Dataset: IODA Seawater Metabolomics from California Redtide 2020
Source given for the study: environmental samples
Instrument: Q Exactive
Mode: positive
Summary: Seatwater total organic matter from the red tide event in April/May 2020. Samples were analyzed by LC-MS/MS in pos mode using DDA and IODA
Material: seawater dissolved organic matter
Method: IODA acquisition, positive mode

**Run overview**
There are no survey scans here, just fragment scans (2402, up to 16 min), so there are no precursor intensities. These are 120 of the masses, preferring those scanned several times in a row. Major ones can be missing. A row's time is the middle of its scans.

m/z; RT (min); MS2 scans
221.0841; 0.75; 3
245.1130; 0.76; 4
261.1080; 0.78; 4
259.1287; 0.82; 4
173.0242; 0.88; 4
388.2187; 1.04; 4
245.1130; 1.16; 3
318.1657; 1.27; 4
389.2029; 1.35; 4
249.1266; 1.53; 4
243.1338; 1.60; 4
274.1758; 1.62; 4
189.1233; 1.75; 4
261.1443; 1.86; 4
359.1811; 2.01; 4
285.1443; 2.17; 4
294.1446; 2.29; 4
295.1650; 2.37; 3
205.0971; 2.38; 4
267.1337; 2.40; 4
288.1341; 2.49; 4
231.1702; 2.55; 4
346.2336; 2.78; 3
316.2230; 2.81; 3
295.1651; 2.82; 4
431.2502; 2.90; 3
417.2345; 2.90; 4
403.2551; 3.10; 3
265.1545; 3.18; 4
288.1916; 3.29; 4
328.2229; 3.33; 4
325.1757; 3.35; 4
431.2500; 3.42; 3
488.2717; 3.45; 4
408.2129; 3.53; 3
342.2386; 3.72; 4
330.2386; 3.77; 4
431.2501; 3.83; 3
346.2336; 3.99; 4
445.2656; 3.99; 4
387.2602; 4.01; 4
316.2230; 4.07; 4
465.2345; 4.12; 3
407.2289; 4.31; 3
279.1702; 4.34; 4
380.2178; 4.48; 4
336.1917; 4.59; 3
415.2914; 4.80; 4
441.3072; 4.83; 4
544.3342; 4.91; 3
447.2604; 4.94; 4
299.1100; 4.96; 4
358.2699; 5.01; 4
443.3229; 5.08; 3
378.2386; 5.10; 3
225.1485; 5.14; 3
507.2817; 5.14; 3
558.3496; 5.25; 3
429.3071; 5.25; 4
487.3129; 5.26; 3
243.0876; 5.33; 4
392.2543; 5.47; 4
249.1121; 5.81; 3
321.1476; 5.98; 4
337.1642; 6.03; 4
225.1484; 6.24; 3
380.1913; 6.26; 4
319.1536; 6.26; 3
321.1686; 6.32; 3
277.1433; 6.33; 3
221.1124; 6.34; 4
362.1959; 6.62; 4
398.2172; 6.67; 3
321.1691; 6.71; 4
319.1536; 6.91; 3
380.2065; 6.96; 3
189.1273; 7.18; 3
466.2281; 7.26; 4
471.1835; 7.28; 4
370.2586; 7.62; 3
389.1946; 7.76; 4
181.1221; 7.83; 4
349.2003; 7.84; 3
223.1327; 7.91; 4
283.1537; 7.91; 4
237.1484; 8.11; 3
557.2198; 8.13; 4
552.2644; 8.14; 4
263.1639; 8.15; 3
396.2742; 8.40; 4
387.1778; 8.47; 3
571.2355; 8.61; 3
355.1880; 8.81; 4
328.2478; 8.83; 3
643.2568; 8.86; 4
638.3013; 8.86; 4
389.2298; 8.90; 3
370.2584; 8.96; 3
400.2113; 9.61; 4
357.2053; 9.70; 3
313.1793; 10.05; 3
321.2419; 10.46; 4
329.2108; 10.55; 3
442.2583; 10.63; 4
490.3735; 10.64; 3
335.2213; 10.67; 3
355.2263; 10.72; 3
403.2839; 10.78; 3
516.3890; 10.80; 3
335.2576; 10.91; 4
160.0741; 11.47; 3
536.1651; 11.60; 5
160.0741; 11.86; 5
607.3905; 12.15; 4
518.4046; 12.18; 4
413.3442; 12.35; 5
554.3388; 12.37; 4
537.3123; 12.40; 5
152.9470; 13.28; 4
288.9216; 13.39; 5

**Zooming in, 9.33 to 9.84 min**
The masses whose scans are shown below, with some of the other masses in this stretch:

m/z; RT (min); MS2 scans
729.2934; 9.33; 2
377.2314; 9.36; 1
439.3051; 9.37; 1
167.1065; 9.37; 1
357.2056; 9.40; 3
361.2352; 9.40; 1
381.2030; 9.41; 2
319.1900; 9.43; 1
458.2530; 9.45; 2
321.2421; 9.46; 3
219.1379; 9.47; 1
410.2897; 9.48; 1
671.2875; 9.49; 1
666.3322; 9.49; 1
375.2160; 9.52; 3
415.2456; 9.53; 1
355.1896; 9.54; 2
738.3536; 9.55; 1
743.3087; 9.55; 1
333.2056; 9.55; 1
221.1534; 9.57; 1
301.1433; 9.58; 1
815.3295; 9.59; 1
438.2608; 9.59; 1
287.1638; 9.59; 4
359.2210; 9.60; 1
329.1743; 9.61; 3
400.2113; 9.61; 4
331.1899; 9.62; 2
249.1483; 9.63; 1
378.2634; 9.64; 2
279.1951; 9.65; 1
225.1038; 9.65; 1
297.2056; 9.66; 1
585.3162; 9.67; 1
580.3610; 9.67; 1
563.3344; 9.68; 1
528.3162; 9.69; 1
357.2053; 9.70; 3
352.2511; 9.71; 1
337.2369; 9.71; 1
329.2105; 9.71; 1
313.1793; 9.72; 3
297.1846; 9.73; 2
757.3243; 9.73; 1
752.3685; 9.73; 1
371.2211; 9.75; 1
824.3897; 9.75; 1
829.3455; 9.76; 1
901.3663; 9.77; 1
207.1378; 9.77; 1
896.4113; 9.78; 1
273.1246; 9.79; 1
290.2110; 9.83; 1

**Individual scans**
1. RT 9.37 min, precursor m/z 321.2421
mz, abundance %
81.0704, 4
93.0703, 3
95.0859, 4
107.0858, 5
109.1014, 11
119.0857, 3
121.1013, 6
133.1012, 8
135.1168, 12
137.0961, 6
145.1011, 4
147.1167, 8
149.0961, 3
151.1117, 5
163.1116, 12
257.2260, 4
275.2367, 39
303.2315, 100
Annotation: C20H33O3+; most likely C20H32O3 as [M+H]+. No structure assigned. (p = 0.90).
Chance of each structure for C20H32O3 [M+H]+:
  12,15-Epoxy-13,14-dimethyloctadeca-12,14,16-trienoic acid, CC=Cc1oc(CCCCCCCCCCC(=O)O)c(C)c1C: 37%
  6-Oxocativic acid, CC1=CC(=O)C2C(C)(C)CCCC2(C)C1CCC(C)CC(=O)O: 6%
  none of these: 57%
Peaks:
  303.2315 C20H31O2+ (H2O lost)
  275.2367 C19H31O+ (CH2O2 lost)
  257.2260 C19H29+ (CH2O2 + H2O lost)
  163.1116 C11H15O+
  151.1117 C10H15O+
  147.1167 C11H15+
  137.0961 C9H13O+
  135.1168 C10H15+
  109.1014 C8H13+
  107.0858 C8H11+
  81.0704 C6H9+

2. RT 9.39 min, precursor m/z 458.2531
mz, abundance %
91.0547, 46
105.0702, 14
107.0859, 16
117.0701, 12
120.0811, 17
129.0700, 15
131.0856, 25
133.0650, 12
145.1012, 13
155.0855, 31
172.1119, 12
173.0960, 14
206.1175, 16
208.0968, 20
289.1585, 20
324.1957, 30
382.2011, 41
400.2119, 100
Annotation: The ion is C26H36NO6+. (p = 0.93).
Peaks:
  400.2119 C23H30NO5+ (C3H6O lost)
  382.2011 C23H28NO4+ (C3H8O2 lost)
  324.1957 C21H26NO2+
  208.0968 C11H14NO3+
  206.1175 C12H16NO2+
  173.0960 C12H13O+
  172.1119 C12H14N+
  155.0855 C12H11+
  133.0650 C9H9O+
  129.0700 C10H9+
  120.0811 C8H10N+
  117.0701 C9H9+
  107.0859 C8H11+
  105.0702 C8H9+
  91.0547 C7H7+

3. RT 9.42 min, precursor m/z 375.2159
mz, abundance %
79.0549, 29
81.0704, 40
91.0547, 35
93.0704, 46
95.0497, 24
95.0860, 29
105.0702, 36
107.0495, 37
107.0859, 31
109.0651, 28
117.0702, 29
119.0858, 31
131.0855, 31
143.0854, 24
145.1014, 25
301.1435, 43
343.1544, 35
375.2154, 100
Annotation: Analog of Bufarenogin (CC12CCC(O)CC1CCC1C2C(=O)C(O)C2(C)C(c3ccc(=O)oc3)CCC12O); mass difference -42.0106, -C2H2O. That gives C22H30O5 ([M+H]+). The scaffold is a hypothesis.
Peaks:
  375.2154 C22H31O5+ precursor
  143.0854 C11H11+
  119.0858 C9H11+
  117.0702 C9H9+
  109.0651 C7H9O+
  107.0859 C8H11+
  107.0495 C7H7O+
  105.0702 C8H9+
  95.0860 C7H11+
  95.0497 C6H7O+
  93.0704 C7H9+
  91.0547 C7H7+
  81.0704 C6H9+
  79.0549 C6H7+

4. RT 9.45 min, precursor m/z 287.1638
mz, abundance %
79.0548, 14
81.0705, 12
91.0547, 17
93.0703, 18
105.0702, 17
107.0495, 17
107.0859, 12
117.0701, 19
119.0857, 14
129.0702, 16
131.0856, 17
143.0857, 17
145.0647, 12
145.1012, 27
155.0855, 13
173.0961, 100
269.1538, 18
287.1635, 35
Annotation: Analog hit: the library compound | CCCCC=CC=CC1=C(C=CCCCCC(=O)O)CCC1=O | [M+H]+ | delta -30.0470 | -C2H6. Ion C18H23O3+, neutral C18H22O3. Treat the relationship as a lead only.
Peaks:
  287.1635 C18H23O3+ precursor
  269.1538 C18H21O2+ (H2O lost)
  173.0961 C12H13O+
  155.0855 C12H11+
  145.0647 C10H9O+
  143.0857 C11H11+
  129.0702 C10H9+
  119.0857 C9H11+
  117.0701 C9H9+
  107.0495 C7H7O+
  105.0702 C8H9+
  93.0703 C7H9+
  91.0547 C7H7+
  81.0705 C6H9+
  79.0548 C6H7+

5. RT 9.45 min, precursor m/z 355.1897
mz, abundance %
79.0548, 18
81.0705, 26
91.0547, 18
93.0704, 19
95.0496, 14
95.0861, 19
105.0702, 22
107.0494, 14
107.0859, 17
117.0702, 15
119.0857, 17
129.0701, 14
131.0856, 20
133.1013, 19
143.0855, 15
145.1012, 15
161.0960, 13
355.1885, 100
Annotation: Level 3: related to the [M+H]+ ion of Canrenoic acid, CC12CCC(=O)C=C1C=CC1C2CCC2(C)C1CCC2(O)CCC(=O)O, with -H4 (-4.0313 Da). Formula C22H26O4, [M+H]+. The formula is firmer than the structure.
Peaks:
  355.1885 C22H27O4+ precursor
  161.0960 C11H13O+
  143.0855 C11H11+
  129.0701 C10H9+
  119.0857 C9H11+
  117.0702 C9H9+
  107.0859 C8H11+
  107.0494 C7H7O+
  105.0702 C8H9+
  95.0861 C7H11+
  95.0496 C6H7O+
  93.0704 C7H9+
  91.0547 C7H7+
  81.0705 C6H9+
  79.0548 C6H7+

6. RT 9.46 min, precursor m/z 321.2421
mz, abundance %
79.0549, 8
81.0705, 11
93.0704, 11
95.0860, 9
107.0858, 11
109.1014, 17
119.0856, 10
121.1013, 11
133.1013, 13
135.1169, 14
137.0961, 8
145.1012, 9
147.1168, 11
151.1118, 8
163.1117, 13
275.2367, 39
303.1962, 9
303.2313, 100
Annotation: C20H33O3+; most likely C20H32O3 as [M+H]+. No structure assigned. (p = 0.87).
Chance of each structure for C20H32O3 [M+H]+:
  12,15-Epoxy-13,14-dimethyloctadeca-12,14,16-trienoic acid, CC=Cc1oc(CCCCCCCCCCC(=O)O)c(C)c1C: 36%
  6-Oxocativic acid, CC1=CC(=O)C2C(C)(C)CCCC2(C)C1CCC(C)CC(=O)O: 6%
  none of these: 58%
Peaks:
  303.2313 C20H31O2+ (H2O lost)
  275.2367 C19H31O+ (CH2O2 lost)
  163.1117 C11H15O+
  151.1118 C10H15O+
  147.1168 C11H15+
  137.0961 C9H13O+
  135.1169 C10H15+
  119.0856 C9H11+
  109.1014 C8H13+
  107.0858 C8H11+
  95.0860 C7H11+
  93.0704 C7H9+
  81.0705 C6H9+
  79.0549 C6H7+

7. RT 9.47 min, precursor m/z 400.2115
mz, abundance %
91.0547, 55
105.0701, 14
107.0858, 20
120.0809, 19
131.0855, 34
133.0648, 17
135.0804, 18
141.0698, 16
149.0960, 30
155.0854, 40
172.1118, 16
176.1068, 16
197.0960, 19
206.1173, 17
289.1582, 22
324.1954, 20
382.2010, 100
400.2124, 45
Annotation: The ion is C23H30NO5+. (p = 0.99).
Peaks:
  400.2124 C23H30NO5+ precursor
  382.2010 C23H28NO4+ (H2O lost)
  324.1954 C21H26NO2+ (C2H4O3 lost)
  289.1582 C21H21O+
  206.1173 C12H16NO2+
  197.0960 C14H13O+
  176.1068 C11H14NO+
  172.1118 C12H14N+
  155.0854 C12H11+
  149.0960 C10H13O+
  141.0698 C11H9+
  135.0804 C9H11O+
  133.0648 C9H9O+
  120.0809 C8H10N+
  107.0858 C8H11+
  105.0701 C8H9+
  91.0547 C7H7+

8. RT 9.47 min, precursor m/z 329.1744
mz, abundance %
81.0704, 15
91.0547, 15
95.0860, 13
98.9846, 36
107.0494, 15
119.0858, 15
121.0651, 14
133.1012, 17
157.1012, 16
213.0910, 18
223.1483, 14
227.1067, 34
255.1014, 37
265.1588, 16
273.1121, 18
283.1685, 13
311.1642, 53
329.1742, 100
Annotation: The ion is C20H25O4+. (p = 1.00).
Peaks:
  329.1742 C20H25O4+ precursor
  311.1642 C20H23O3+ (H2O lost)
  283.1685 C19H23O2+ (CH2O2 lost)
  273.1121 C16H17O4+ (C4H8 lost)
  265.1588 C19H21O+ (CH2O2 + H2O lost)
  255.1014 C16H15O3+ (C4H10O lost)
  227.1067 C15H15O2+
  223.1483 C17H19+
  213.0910 C14H13O2+
  157.1012 C12H13+
  121.0651 C8H9O+
  119.0858 C9H11+
  107.0494 C7H7O+
  95.0860 C7H11+
  91.0547 C7H7+
  81.0704 C6H9+

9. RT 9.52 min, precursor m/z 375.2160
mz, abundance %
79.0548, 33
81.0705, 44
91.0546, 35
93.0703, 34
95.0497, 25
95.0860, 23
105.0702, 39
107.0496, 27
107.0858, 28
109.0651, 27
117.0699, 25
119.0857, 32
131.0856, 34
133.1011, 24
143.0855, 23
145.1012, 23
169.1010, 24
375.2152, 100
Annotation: The ion is C22H31O5+. (p = 1.00).
Peaks:
  375.2152 C22H31O5+ precursor
  169.1010 C13H13+
  143.0855 C11H11+
  119.0857 C9H11+
  117.0699 C9H9+
  109.0651 C7H9O+
  107.0858 C8H11+
  107.0496 C7H7O+
  105.0702 C8H9+
  95.0860 C7H11+
  95.0497 C6H7O+
  93.0703 C7H9+
  91.0546 C7H7+
  81.0705 C6H9+
  79.0548 C6H7+

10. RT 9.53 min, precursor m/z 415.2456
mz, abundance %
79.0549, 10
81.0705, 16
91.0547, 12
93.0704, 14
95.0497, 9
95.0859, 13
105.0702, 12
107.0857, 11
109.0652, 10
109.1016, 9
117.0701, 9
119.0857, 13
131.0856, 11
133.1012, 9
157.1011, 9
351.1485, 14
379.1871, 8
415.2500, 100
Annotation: Fragments with one fitting formula: 157.1011 C12H13+, 119.0857 C9H11+, 117.0701 C9H9+, 109.1016 C8H13+, 109.0652 C7H9O+, 107.0857 C8H11+, 105.0702 C8H9+, 95.0859 C7H11+, 95.0497 C6H7O+, 93.0704 C7H9+, 91.0547 C7H7+, 81.0705 C6H9+. Often a marker: 91.0547 (benzyl or tropylium); isomers are possible.

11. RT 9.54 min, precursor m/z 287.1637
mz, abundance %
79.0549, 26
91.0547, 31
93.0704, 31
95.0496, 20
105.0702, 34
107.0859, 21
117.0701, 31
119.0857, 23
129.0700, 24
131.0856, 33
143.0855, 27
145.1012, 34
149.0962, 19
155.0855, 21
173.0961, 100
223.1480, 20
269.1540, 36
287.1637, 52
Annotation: Level 3: related to the [M+H-H2O]+ ion of 7-hydroxy-1,4a-dimethyl-9-oxo-7-propan-2-yl-2,3,4,4b,5,6,10,10a-octahydrophenanthrene-1-carboxylic acid, CC(C)C1(O)C=C2C(=O)CC3C(C)(C(=O)O)CCCC3(C)C2CC1, with -C2H6 (-30.0470 Da). That gives C18H23O3+. Treat the relationship as a lead only.
Peaks:
  287.1637 C18H23O3+ precursor
  269.1540 C18H21O2+ (H2O lost)
  223.1480 C17H19+ (CH2O2 + H2O lost)
  173.0961 C12H13O+
  155.0855 C12H11+
  149.0962 C10H13O+
  143.0855 C11H11+
  129.0700 C10H9+
  119.0857 C9H11+
  117.0701 C9H9+
  107.0859 C8H11+
  105.0702 C8H9+
  93.0704 C7H9+
  91.0547 C7H7+
  79.0549 C6H7+

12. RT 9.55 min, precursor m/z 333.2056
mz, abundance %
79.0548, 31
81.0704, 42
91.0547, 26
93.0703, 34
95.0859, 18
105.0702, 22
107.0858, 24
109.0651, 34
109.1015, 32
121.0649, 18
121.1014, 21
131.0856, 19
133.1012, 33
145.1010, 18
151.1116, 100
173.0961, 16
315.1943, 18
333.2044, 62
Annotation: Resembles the [M+H-H2O]+ spectrum of FA 18:4+1O (CCC=CCC1C(=O)C=CC1CCCCCCCC(=O)O, m/z 275.2006); the precursor differs by +C2H2O2. Ion formula C20H29O4+. The link is tentative.
Peaks:
  333.2044 C20H29O4+ precursor
  173.0961 C12H13O+
  151.1116 C10H15O+
  121.0649 C8H9O+
  109.1015 C8H13+
  109.0651 C7H9O+
  107.0858 C8H11+
  105.0702 C8H9+
  95.0859 C7H11+
  93.0703 C7H9+
  91.0547 C7H7+
  81.0704 C6H9+
  79.0548 C6H7+

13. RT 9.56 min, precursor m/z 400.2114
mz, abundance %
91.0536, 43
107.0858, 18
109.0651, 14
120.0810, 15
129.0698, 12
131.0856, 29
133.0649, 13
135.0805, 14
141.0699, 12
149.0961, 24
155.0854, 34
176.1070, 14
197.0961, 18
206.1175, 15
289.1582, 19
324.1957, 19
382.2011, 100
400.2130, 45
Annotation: The ion is C23H30NO5+. (p = 0.99).
Peaks:
  400.2130 C23H30NO5+ precursor
  382.2011 C23H28NO4+ (H2O lost)
  324.1957 C21H26NO2+ (C2H4O3 lost)
  289.1582 C21H21O+
  206.1175 C12H16NO2+
  197.0961 C14H13O+
  176.1070 C11H14NO+
  155.0854 C12H11+
  149.0961 C10H13O+
  141.0699 C11H9+
  135.0805 C9H11O+
  133.0649 C9H9O+
  129.0698 C10H9+
  120.0810 C8H10N+
  109.0651 C7H9O+
  107.0858 C8H11+
  91.0536 C7H7+

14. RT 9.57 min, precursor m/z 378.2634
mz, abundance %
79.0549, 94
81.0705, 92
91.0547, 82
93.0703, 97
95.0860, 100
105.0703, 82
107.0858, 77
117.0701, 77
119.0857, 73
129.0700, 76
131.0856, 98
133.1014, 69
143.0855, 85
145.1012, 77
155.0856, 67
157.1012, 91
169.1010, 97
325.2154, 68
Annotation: C22H36NO4+; most likely C22H32O4 as [M+NH4]+. No structure assigned. (p = 0.96).
Chance of each structure for C22H32O4 [M+NH4]+:
  Iloprost, CC#CCC(C)C(O)C=CC1C(O)CC2CC(=CCCCC(=O)O)CC21: 48%
  none of these: 52%
Peaks:
  325.2154 C22H29O2+ (2 H2O + NH3 lost)
  169.1010 C13H13+
  157.1012 C12H13+
  155.0856 C12H11+
  143.0855 C11H11+
  129.0700 C10H9+
  119.0857 C9H11+
  117.0701 C9H9+
  107.0858 C8H11+
  105.0703 C8H9+
  95.0860 C7H11+
  93.0703 C7H9+
  91.0547 C7H7+
  81.0705 C6H9+
  79.0549 C6H7+

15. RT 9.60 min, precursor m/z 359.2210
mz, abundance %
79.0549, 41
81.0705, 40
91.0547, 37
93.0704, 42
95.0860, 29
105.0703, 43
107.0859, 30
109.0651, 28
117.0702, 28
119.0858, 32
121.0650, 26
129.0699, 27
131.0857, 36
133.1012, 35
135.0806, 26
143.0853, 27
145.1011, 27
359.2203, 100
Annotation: C22H31O4+; most likely C22H30O4 as [M+H]+. No structure assigned. (p = 0.96).
Chance of each structure for C22H30O4 [M+H]+:
  Canrenoic acid, CC12CCC(=O)C=C1C=CC1C2CCC2(C)C1CCC2(O)CCC(=O)O: 24%
  13-epi-13-J4-NeuroP, CCC1C(=O)C=CC1C=CC(O)CC=CCC=CCC=CCCC(=O)O: 4%
  none of these: 72%
Peaks:
  359.2203 C22H31O4+ precursor
  143.0853 C11H11+
  135.0806 C9H11O+
  129.0699 C10H9+
  121.0650 C8H9O+
  119.0858 C9H11+
  117.0702 C9H9+
  109.0651 C7H9O+
  107.0859 C8H11+
  105.0703 C8H9+
  95.0860 C7H11+
  93.0704 C7H9+
  91.0547 C7H7+
  81.0705 C6H9+
  79.0549 C6H7+

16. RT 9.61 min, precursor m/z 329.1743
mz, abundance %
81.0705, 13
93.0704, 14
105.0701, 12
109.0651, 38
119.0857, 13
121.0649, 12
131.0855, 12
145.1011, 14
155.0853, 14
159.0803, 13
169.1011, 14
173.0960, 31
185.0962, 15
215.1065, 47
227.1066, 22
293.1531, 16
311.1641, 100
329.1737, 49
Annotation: The ion is C20H25O4+. (p = 1.00).
Peaks:
  329.1737 C20H25O4+ precursor
  311.1641 C20H23O3+ (H2O lost)
  293.1531 C20H21O2+ (2 H2O lost)
  227.1066 C15H15O2+
  215.1065 C14H15O2+
  185.0962 C13H13O+
  173.0960 C12H13O+
  169.1011 C13H13+
  159.0803 C11H11O+
  155.0853 C12H11+
  121.0649 C8H9O+
  119.0857 C9H11+
  109.0651 C7H9O+
  105.0701 C8H9+
  93.0704 C7H9+
  81.0705 C6H9+

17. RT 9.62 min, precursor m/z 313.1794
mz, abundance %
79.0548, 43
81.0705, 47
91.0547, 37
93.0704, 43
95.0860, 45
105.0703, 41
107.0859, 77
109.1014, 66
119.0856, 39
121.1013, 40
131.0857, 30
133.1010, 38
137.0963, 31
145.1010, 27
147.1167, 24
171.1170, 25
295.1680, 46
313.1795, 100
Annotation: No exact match. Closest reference: 7-ethenyl-1,4a,7-trimethyl-6-oxo-2,3,4,8,8a,9,10,10a-octahydrophenanthrene-1-carboxylic acid, C=CC1(C)CC2=C(CC1=O)C1(C)CCCC(C)(C(=O)O)C1CC2 ([M+H]+ 317.2111), shifted by -4.0313 (-H4). That gives C20H24O3 ([M+H]+). The formula is firmer than the structure.
Peaks:
  313.1795 C20H25O3+ precursor
  171.1170 C13H15+
  147.1167 C11H15+
  119.0856 C9H11+
  109.1014 C8H13+
  107.0859 C8H11+
  105.0703 C8H9+
  95.0860 C7H11+
  93.0704 C7H9+
  91.0547 C7H7+
  81.0705 C6H9+
  79.0548 C6H7+

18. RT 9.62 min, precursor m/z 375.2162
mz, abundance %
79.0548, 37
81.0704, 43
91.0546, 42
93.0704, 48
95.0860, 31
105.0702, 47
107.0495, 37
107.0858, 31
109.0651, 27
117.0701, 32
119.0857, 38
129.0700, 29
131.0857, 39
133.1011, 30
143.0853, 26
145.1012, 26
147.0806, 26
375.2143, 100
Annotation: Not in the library, but it fragments like Bufarenogin (CC12CCC(O)CC1CCC1C2C(=O)C(O)C2(C)C(c3ccc(=O)oc3)CCC12O) offset by -42.0106 = -C2H2O. Likely C22H30O5, observed as [M+H]+. The link is tentative.
Peaks:
  375.2143 C22H31O5+ precursor
  147.0806 C10H11O+
  143.0853 C11H11+
  129.0700 C10H9+
  119.0857 C9H11+
  117.0701 C9H9+
  109.0651 C7H9O+
  107.0858 C8H11+
  107.0495 C7H7O+
  105.0702 C8H9+
  95.0860 C7H11+
  93.0704 C7H9+
  91.0546 C7H7+
  81.0704 C6H9+
  79.0548 C6H7+

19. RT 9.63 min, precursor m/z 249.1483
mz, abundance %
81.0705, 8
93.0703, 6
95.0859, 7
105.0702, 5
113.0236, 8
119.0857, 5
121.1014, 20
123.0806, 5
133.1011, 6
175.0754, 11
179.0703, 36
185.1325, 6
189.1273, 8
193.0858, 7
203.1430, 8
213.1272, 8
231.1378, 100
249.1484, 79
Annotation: C15H21O3+; most likely C15H20O3 as [M+H]+. No structure assigned. (p = 0.77).
Peaks:
  249.1484 C15H21O3+ precursor
  231.1378 C15H19O2+ (H2O lost)
  213.1272 C15H17O+ (2 H2O lost)
  203.1430 C14H19O+ (CH2O2 lost)
  193.0858 C11H13O3+ (C4H8 lost)
  189.1273 C13H17O+ (C2H4O2 lost)
  185.1325 C14H17+ (CH2O2 + H2O lost)
  179.0703 C10H11O3+ (C5H10 lost)
  175.0754 C11H11O2+ (C4H10O lost)
  123.0806 C8H11O+
  119.0857 C9H11+
  113.0236 C5H5O3+
  105.0702 C8H9+
  95.0859 C7H11+
  93.0703 C7H9+
  81.0705 C6H9+

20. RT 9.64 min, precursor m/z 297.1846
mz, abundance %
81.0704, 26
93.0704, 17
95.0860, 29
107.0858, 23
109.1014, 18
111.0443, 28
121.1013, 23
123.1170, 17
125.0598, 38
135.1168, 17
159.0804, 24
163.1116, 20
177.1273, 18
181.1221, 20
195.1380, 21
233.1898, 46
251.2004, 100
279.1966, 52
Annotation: Tentative composition C20H25O2+. (p = 0.80).
Peaks:
  195.1380 C12H19O2+
  181.1221 C11H17O2+
  177.1273 C12H17O+
  163.1116 C11H15O+
  159.0804 C11H11O+
  135.1168 C10H15+
  125.0598 C7H9O2+
  123.1170 C9H15+
  111.0443 C6H7O2+
  109.1014 C8H13+
  107.0858 C8H11+
  95.0860 C7H11+
  93.0704 C7H9+
  81.0704 C6H9+

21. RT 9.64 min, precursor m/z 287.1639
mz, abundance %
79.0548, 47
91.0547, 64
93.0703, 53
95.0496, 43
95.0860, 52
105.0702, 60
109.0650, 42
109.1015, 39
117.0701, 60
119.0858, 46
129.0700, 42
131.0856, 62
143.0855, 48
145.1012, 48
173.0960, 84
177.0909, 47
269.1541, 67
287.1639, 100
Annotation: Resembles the [M+H]+ spectrum of 7-Keto-dehydroepiandrosterone (CC12CCC3C(C(=O)C=C4CC(O)CCC43C)C1CCC2=O, m/z 303.1955); the precursor differs by -CH4. Formula C18H22O3, [M+H]+. The scaffold is a hypothesis.
Peaks:
  287.1639 C18H23O3+ precursor
  269.1541 C18H21O2+ (H2O lost)
  177.0909 C11H13O2+
  143.0855 C11H11+
  129.0700 C10H9+
  119.0858 C9H11+
  117.0701 C9H9+
  109.1015 C8H13+
  109.0650 C7H9O+
  105.0702 C8H9+
  95.0860 C7H11+
  95.0496 C6H7O+
  93.0703 C7H9+
  91.0547 C7H7+
  79.0548 C6H7+

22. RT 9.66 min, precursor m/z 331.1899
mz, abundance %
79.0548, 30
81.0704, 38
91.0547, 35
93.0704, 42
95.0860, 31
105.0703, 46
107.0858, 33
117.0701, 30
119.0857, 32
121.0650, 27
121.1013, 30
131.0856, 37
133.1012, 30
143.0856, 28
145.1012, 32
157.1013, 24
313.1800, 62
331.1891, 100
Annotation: The ion is C20H27O4+. (p = 1.00).
Peaks:
  331.1891 C20H27O4+ precursor
  313.1800 C20H25O3+ (H2O lost)
  157.1013 C12H13+
  143.0856 C11H11+
  121.0650 C8H9O+
  119.0857 C9H11+
  117.0701 C9H9+
  107.0858 C8H11+
  105.0703 C8H9+
  95.0860 C7H11+
  93.0704 C7H9+
  91.0547 C7H7+
  81.0704 C6H9+
  79.0548 C6H7+

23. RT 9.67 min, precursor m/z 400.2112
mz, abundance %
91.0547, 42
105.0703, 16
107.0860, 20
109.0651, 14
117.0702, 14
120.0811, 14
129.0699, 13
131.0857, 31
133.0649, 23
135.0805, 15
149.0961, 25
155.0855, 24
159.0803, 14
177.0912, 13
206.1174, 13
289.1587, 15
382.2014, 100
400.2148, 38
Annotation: The ion is C23H30NO5+. (p = 0.99).
Peaks:
  400.2148 C23H30NO5+ precursor
  382.2014 C23H28NO4+ (H2O lost)
  289.1587 C21H21O+
  206.1174 C12H16NO2+
  177.0912 C11H13O2+
  159.0803 C11H11O+
  155.0855 C12H11+
  149.0961 C10H13O+
  135.0805 C9H11O+
  133.0649 C9H9O+
  129.0699 C10H9+
  120.0811 C8H10N+
  117.0702 C9H9+
  109.0651 C7H9O+
  107.0860 C8H11+
  105.0703 C8H9+
  91.0547 C7H7+

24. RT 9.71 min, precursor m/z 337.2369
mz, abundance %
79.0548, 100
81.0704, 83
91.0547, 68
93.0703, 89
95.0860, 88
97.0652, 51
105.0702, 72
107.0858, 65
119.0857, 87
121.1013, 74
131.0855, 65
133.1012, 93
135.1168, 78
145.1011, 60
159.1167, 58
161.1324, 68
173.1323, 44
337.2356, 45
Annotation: The ion is C20H33O4+. (p = 1.00).
Peaks:
  337.2356 C20H33O4+ precursor
  173.1323 C13H17+
  161.1324 C12H17+
  159.1167 C12H15+
  135.1168 C10H15+
  119.0857 C9H11+
  107.0858 C8H11+
  105.0702 C8H9+
  97.0652 C6H9O+
  95.0860 C7H11+
  93.0703 C7H9+
  91.0547 C7H7+
  81.0704 C6H9+
  79.0548 C6H7+

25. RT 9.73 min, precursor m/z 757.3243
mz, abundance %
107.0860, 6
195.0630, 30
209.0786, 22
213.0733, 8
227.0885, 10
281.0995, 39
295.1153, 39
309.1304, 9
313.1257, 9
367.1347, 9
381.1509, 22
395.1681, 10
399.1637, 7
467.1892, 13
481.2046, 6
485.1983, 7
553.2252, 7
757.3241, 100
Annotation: C34H54NaO17+; most likely C34H54O17 as [M+Na]+. No structure assigned. (p = 0.89). Likely class: Carboxylic acids and derivatives.
Peaks:
  757.3241 C34H54NaO17+ precursor
  553.2252 C25H38NaO12+
  485.1983 C21H34NaO11+
  481.2046 C22H34NaO10+
  467.1892 C21H32NaO10+
  399.1637 C17H28NaO9+
  395.1681 C18H28NaO8+
  381.1509 C17H26NaO8+
  313.1257 C13H22NaO7+
  309.1304 C14H22NaO6+
  295.1153 C13H20NaO6+
  281.0995 C12H18NaO6+
  227.0885 C9H16NaO5+
  213.0733 C8H14NaO5+
  209.0786 C9H14NaO4+
  195.0630 C8H12NaO4+
  107.0860 C8H11+

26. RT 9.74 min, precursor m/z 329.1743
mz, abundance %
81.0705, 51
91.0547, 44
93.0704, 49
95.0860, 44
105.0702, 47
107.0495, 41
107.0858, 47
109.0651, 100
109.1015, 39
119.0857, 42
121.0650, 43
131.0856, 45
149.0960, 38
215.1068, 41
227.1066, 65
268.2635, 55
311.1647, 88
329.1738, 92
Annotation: The ion is C20H25O4+. (p = 1.00).
Peaks:
  329.1738 C20H25O4+ precursor
  311.1647 C20H23O3+ (H2O lost)
  227.1066 C15H15O2+
  215.1068 C14H15O2+
  149.0960 C10H13O+
  121.0650 C8H9O+
  119.0857 C9H11+
  109.1015 C8H13+
  109.0651 C7H9O+
  107.0858 C8H11+
  107.0495 C7H7O+
  105.0702 C8H9+
  95.0860 C7H11+
  93.0704 C7H9+
  91.0547 C7H7+
  81.0705 C6H9+

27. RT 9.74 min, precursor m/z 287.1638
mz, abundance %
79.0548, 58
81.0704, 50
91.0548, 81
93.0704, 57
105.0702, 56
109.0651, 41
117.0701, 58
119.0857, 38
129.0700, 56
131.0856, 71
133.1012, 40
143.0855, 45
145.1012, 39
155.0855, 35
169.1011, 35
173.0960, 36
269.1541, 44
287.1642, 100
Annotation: Level 3: related to the [M+H]+ ion of 4-Androsten-11beta-ol-3,17-dione, CC12CC(O)C3C(CCC4=CC(=O)CCC43C)C1CCC2=O, with -CH4 (-16.0313 Da). That gives C18H22O3 ([M+H]+). The link is tentative.
Peaks:
  287.1642 C18H23O3+ precursor
  173.0960 C12H13O+
  169.1011 C13H13+
  155.0855 C12H11+
  143.0855 C11H11+
  129.0700 C10H9+
  119.0857 C9H11+
  117.0701 C9H9+
  109.0651 C7H9O+
  105.0702 C8H9+
  93.0704 C7H9+
  91.0548 C7H7+
  81.0704 C6H9+
  79.0548 C6H7+

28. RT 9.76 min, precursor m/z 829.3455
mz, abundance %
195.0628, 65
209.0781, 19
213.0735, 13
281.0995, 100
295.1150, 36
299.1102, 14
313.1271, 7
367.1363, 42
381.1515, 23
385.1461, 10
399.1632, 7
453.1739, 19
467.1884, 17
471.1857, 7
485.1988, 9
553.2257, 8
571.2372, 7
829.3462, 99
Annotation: Tentative composition C37H58NaO19+. (p = 0.59).
Peaks:
  829.3462 C37H58NaO19+ precursor
  553.2257 C25H38NaO12+
  485.1988 C21H34NaO11+
  467.1884 C21H32NaO10+
  453.1739 C20H30NaO10+
  399.1632 C17H28NaO9+
  385.1461 C16H26NaO9+
  381.1515 C17H26NaO8+
  367.1363 C16H24NaO8+
  313.1271 C13H22NaO7+
  299.1102 C12H20NaO7+
  295.1150 C13H20NaO6+
  281.0995 C12H18NaO6+
  213.0735 C8H14NaO5+
  209.0781 C9H14NaO4+
  195.0628 C8H12NaO4+

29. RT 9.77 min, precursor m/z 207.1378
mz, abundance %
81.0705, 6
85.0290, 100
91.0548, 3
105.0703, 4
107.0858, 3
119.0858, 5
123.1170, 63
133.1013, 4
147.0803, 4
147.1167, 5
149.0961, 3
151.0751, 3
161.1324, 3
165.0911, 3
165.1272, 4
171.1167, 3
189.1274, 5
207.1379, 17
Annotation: The ion is C13H19O2+. (p = 1.00).
Peaks:
  207.1379 C13H19O2+ precursor
  189.1274 C13H17O+ (H2O lost)
  147.1167 C11H15+ (C2H4O2 lost)
  123.1170 C9H15+ (C4H4O2 lost)
  119.0858 C9H11+ (C4H8O2 lost)
  105.0703 C8H9+
  85.0290 C4H5O2+
  81.0705 C6H9+

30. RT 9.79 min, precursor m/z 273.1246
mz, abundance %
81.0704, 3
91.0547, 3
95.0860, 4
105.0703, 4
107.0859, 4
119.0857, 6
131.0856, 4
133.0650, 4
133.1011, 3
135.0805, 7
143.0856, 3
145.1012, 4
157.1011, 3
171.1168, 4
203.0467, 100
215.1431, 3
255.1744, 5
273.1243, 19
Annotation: Candidate ion formulas, none certain: C13H22O4P+ 0.13. Fragments with one fitting formula: 135.0805 C9H11O+, 119.0857 C9H11+.

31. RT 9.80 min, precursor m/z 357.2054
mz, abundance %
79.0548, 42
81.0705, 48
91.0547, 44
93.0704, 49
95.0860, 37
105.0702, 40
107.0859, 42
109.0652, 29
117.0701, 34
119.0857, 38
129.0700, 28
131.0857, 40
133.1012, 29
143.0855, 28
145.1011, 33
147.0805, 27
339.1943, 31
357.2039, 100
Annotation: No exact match. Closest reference: Canrenoic acid, CC12CCC(=O)C=C1C=CC1C2CCC2(C)C1CCC2(O)CCC(=O)O ([M+H]+ 359.2217), shifted by -2.0157 (-H2). Formula C22H28O4, [M+H]+. Probably two fewer hydrogens (one more ring or double bond); the site is not known. Treat the relationship as a lead only.
Peaks:
  357.2039 C22H29O4+ precursor
  147.0805 C10H11O+
  143.0855 C11H11+
  129.0700 C10H9+
  119.0857 C9H11+
  117.0701 C9H9+
  109.0652 C7H9O+
  107.0859 C8H11+
  105.0702 C8H9+
  95.0860 C7H11+
  93.0704 C7H9+
  91.0547 C7H7+
  81.0705 C6H9+
  79.0548 C6H7+

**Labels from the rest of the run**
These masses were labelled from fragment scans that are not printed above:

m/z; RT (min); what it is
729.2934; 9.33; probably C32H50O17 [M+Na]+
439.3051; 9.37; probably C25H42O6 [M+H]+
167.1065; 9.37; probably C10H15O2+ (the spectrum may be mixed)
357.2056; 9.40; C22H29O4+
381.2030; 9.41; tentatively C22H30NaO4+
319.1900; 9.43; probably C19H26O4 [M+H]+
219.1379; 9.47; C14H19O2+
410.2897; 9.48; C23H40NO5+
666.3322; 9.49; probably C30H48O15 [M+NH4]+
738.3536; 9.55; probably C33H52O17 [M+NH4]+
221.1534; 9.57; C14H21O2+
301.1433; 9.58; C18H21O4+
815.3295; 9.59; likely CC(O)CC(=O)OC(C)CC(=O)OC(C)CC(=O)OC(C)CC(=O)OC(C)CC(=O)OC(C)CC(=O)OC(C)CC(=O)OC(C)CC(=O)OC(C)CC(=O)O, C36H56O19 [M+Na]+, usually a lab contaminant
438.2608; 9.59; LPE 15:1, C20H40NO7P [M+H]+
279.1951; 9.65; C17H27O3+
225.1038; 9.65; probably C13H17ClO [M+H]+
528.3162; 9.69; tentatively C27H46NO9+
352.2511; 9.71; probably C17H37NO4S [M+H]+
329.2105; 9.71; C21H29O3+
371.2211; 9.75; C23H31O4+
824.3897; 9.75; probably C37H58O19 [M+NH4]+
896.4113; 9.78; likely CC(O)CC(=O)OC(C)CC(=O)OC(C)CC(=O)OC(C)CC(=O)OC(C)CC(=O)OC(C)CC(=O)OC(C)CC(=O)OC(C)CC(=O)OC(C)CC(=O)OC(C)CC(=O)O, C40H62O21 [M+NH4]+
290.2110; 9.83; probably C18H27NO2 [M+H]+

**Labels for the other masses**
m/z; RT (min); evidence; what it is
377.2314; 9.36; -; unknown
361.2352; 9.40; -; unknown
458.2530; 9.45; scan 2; C26H36NO6+
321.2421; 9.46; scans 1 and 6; probably C20H32O3 [M+H]+
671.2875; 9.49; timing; probably [M+Na]+ of the molecule that gives 666.3322 (C30H48O15)
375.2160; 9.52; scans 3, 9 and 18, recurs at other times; probably C22H30O5 [M+H]+ (perhaps background, or a peak's tail)
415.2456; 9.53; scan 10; unknown
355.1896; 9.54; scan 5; probably C22H26O4 [M+H]+
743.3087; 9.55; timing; probably [M+Na]+ of the molecule that gives 738.3536 (C33H52O17)
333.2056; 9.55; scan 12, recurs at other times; C20H29O4+ (perhaps background, or a peak's tail)
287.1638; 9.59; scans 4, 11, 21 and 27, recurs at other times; probably C18H22O3 [M+H]+ (perhaps background, or a peak's tail)
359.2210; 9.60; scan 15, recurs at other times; probably C22H30O4 [M+H]+ (perhaps background, or a peak's tail)
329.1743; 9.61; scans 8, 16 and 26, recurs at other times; C20H25O4+ (perhaps background, or a peak's tail)
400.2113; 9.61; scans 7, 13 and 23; C23H30NO5+
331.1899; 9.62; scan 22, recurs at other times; C20H27O4+ (perhaps background, or a peak's tail)
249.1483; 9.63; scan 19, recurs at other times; probably C15H20O3 [M+H]+ (perhaps background, or a peak's tail)
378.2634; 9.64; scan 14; probably C22H32O4 [M+NH4]+
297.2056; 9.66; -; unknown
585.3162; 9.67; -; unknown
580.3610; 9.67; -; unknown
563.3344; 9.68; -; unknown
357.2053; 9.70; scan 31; probably C22H28O4 [M+H]+
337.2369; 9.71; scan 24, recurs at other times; C20H33O4+ (perhaps background, or a peak's tail)
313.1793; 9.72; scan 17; probably C20H24O3 [M+H]+
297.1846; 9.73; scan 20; tentatively C20H25O2+
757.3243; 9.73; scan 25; probably C34H54O17 [M+Na]+
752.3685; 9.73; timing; probably [M+NH4]+ of the molecule that gives 757.3243 (C34H54O17)
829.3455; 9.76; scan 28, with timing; probably [M+Na]+ of the molecule that gives 824.3897 (C37H58O19)
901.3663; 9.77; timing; probably [M+Na]+ of the molecule that gives 896.4113 (C40H62O21)
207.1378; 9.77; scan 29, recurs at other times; C13H19O2+ (perhaps background, or a peak's tail)
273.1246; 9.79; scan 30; unknown

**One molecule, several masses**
- At 9.49 min, 2 masses probably come from one molecule, C30H48O15: 666.3322 [M+NH4]+ and 671.2875 [M+Na]+.
- At 9.55 min, 2 masses probably come from one molecule, C33H52O17: 738.3536 [M+NH4]+ and 743.3087 [M+Na]+.
- At 9.73 min, 2 masses probably come from one molecule, C34H54O17: 757.3243 [M+Na]+ and 752.3685 [M+NH4]+.
- At 9.75 min, 2 masses probably come from one molecule, C37H58O19: 824.3897 [M+NH4]+ and 829.3455 [M+Na]+.
- At 9.78 min, 2 masses probably come from one molecule, likely CC(O)CC(=O)OC(C)CC(=O)OC(C)CC(=O)OC(C)CC(=O)OC(C)CC(=O)OC(C)CC(=O)OC(C)CC(=O)OC(C)CC(=O)OC(C)CC(=O)OC(C)CC(=O)O (C40H62O21): 896.4113 [M+NH4]+ and 901.3663 [M+Na]+.